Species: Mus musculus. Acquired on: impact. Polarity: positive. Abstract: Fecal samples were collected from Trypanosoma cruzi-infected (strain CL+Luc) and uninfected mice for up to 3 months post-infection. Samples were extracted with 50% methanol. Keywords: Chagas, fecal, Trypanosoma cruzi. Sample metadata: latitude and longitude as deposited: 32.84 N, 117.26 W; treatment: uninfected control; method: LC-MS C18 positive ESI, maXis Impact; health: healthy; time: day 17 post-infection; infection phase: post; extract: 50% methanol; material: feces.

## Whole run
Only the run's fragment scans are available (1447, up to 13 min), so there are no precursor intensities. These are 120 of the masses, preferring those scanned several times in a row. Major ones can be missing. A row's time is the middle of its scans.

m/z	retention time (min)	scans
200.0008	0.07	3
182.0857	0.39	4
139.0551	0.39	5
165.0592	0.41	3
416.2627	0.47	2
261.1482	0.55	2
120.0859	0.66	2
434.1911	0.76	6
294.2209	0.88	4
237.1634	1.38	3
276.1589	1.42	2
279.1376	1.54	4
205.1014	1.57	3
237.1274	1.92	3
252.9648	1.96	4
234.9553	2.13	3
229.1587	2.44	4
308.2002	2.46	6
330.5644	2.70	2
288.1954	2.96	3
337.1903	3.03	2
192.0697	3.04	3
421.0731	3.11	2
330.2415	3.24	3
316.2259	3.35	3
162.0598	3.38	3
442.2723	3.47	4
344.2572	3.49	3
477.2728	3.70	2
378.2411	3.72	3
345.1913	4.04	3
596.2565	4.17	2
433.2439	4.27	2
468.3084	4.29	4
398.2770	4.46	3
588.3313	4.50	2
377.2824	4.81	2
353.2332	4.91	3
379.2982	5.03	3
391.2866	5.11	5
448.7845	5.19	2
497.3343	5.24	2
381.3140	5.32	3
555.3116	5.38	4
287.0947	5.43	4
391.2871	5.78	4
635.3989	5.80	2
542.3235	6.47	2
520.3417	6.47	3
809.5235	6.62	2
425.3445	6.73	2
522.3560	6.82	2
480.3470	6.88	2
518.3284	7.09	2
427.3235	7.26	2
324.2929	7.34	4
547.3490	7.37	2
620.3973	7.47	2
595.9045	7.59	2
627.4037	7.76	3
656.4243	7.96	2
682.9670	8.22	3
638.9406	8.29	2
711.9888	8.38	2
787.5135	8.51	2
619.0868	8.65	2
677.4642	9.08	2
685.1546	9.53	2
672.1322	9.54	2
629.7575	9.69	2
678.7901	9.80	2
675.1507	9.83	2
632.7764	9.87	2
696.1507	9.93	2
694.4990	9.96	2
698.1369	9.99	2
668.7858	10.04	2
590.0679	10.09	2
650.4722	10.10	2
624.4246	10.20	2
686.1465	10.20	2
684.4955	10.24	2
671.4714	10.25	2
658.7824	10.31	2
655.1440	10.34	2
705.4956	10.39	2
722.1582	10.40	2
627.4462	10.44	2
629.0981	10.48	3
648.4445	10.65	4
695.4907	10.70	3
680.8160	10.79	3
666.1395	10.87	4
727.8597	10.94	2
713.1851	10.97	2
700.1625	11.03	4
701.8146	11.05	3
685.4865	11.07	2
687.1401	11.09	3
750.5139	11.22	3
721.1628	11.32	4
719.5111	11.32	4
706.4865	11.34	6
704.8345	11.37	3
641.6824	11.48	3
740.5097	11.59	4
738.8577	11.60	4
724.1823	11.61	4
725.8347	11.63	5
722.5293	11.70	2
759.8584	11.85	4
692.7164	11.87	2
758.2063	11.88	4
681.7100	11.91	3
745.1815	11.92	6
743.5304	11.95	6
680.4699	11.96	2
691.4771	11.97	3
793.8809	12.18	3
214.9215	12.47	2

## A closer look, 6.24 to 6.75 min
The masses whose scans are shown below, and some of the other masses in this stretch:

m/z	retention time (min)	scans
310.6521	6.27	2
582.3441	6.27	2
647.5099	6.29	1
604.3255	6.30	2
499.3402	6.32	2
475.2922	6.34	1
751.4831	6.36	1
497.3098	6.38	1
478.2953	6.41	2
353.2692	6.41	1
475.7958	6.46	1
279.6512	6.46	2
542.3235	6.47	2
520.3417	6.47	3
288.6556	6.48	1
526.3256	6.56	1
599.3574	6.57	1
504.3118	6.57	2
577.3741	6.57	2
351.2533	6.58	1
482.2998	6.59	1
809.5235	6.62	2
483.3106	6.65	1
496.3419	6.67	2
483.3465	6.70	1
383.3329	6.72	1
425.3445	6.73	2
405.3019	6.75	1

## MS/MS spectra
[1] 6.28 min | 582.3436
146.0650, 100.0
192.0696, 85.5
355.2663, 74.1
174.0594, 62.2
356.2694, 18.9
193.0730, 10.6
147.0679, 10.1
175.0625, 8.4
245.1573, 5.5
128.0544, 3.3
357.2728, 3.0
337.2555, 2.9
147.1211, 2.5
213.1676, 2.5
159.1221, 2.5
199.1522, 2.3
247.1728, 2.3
Composition C34H48NO7+; not identified further. This scan alone may not settle the call.

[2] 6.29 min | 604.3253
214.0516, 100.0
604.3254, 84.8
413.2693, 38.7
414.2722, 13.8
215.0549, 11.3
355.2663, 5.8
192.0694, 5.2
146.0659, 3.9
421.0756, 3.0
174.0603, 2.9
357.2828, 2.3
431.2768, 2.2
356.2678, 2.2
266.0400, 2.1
Tentative composition C34H47NNaO7+.
Chance of each structure for C34H47NO7 [M+Na]+: CC(CCC(=O)O)C1CCC2C3C(O)CC4CC(OC(=O)CC5C(=O)Nc6ccccc65)CCC4(C)C3CC(O)C12C (in silico): 23%; other: 77%

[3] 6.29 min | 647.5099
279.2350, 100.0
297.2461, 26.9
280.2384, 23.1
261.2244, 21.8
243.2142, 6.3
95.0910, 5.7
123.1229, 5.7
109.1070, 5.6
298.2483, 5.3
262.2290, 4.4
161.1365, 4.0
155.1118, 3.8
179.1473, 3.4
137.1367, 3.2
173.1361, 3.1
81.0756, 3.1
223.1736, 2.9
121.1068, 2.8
Tentative composition C36H71O9+.

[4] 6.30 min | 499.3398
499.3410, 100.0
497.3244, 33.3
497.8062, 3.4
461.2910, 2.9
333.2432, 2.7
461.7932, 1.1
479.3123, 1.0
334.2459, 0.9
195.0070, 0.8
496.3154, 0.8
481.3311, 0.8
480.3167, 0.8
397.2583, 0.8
Formula candidates: C26H47N2O7+ 0.56. Top candidate: [M+H]+ of C26H46N2O7.

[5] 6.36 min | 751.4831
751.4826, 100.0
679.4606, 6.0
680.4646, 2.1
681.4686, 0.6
Tentative composition C36H72NaO14+. This ion alone may not settle the call.

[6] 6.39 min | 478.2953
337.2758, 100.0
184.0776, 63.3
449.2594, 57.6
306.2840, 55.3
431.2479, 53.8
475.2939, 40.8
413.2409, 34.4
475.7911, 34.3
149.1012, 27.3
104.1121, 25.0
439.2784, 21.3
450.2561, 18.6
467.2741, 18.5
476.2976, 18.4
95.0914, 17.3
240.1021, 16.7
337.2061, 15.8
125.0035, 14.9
Composition C23H45NO7P+; not identified further.

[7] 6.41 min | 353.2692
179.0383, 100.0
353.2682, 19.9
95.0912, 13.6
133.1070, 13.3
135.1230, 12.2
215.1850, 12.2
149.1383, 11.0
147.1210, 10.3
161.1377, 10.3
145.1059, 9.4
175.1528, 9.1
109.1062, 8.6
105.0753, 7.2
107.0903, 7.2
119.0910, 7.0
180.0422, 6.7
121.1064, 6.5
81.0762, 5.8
Tentative composition C21H37O4+. This scan alone may not settle the call. Some main peaks are unassigned, so the spectrum may be mixed.

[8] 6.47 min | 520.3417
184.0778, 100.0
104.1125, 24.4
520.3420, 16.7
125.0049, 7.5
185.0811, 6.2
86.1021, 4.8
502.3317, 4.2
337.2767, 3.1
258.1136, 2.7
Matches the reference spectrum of LPC 18:2: C26H50NO7P, ion [M+H]+.

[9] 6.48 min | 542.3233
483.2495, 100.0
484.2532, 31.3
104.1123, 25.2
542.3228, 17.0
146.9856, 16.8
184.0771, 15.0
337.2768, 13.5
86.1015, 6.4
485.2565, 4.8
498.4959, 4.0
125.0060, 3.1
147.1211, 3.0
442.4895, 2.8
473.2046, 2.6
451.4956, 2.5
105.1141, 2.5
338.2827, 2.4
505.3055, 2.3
Appears at about the same time as scan 8, and together they fit one molecule, C26H50NO7P, as [M+H]+ there and [M+Na]+ here. That would make the ion C26H50NNaO7P+.

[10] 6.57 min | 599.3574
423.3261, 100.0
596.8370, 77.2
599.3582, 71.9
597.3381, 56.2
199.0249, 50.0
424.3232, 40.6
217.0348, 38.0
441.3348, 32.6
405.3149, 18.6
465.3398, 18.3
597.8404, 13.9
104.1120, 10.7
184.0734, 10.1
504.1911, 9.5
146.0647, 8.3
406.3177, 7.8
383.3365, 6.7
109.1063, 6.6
Ion C33H52NaO8+, likely [M+Na]+ of C33H52O8; structure open. This ion alone may not settle the call.

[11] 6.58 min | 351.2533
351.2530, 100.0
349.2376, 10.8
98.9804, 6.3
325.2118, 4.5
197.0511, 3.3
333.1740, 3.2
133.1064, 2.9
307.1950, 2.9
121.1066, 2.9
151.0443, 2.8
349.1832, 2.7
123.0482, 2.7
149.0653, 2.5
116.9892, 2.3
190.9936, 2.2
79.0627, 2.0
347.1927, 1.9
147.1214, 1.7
Tentative composition C19H36NaO4+. This ion alone may not settle the call.

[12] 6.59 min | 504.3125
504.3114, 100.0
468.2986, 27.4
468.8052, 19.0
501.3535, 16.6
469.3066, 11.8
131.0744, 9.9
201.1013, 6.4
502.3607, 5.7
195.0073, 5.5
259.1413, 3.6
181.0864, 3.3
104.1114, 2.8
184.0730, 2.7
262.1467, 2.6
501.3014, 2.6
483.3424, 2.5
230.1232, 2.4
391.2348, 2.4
Tentative composition C25H47NO7P+. May be an in-source fragment.

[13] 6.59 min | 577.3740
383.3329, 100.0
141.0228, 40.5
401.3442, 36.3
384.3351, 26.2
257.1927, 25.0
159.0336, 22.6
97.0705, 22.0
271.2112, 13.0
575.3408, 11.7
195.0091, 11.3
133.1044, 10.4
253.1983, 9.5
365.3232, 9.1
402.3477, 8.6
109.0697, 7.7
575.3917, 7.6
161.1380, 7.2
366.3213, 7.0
Appears at about the same time as scan 10, and the two masses fit one molecule, C33H52O8, as [M+Na]+ there and [M+H]+ here. The ion is then C33H53O8+.

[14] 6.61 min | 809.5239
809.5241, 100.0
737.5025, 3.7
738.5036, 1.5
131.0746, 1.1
Ion C39H78NaO15+, likely [M+Na]+ of C39H78O15; structure open. This ion alone may not settle the call.

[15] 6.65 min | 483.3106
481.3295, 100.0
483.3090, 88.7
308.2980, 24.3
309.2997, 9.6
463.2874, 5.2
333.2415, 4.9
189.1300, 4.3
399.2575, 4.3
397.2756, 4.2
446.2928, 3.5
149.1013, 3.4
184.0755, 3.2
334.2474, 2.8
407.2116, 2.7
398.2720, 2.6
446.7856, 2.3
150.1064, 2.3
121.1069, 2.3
Composition C28H44NaO5+; not identified further. This ion alone may not settle the call.

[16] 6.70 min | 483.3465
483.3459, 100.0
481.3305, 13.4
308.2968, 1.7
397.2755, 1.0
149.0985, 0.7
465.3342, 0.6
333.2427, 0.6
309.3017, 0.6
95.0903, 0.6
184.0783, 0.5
Formula candidates: C26H47N2O6+ 0.50.

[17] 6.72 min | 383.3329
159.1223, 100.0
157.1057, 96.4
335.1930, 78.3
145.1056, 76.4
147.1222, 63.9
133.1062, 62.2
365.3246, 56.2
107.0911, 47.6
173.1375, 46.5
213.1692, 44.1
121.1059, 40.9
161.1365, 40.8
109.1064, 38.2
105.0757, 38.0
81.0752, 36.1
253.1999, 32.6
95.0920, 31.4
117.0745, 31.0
Composition C27H43O+; not identified further. Some main peaks are unassigned, so the spectrum may be mixed.

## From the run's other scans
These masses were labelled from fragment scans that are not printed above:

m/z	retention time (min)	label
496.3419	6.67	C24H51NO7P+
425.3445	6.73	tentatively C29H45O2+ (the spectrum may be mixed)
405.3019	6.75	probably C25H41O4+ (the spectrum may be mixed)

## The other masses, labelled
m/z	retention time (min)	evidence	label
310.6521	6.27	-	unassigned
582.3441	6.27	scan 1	probably C34H48NO7+
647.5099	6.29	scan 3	tentatively C36H71O9+
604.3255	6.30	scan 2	tentatively C34H47NNaO7+
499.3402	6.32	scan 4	unassigned
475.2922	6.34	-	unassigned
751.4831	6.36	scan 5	tentatively C36H72NaO14+
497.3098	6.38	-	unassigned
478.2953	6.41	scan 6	probably C23H45NO7P+
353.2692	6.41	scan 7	tentatively C21H37O4+ (the spectrum may be mixed)
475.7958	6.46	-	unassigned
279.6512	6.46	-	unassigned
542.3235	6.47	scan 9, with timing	probably [M+Na]+ of the molecule that gives 520.3417 (putatively LPC 18:2)
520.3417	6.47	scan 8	putatively LPC 18:2, C26H50NO7P [M+H]+
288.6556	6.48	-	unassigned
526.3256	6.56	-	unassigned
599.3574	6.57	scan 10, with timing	probably [M+Na]+ of the molecule that gives 577.3741 (C33H52O8)
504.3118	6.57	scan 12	tentatively C25H47NO7P+
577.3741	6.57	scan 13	probably C33H52O8 [M+H]+
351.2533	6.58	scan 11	tentatively C19H36NaO4+
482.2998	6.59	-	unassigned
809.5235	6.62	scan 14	probably C39H78O15 [M+Na]+
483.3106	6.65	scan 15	probably C28H44NaO5+
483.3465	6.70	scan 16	unassigned
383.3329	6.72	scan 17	probably C27H43O+ (the spectrum may be mixed)

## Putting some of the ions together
- At 6.47 min, 2 masses probably come from one molecule, putatively LPC 18:2 (C26H50NO7P): 520.3417 [M+H]+ and 542.3235 [M+Na]+.
- At 6.57 min, 2 masses probably come from one molecule, C33H52O8: 577.3741 [M+H]+ and 599.3574 [M+Na]+.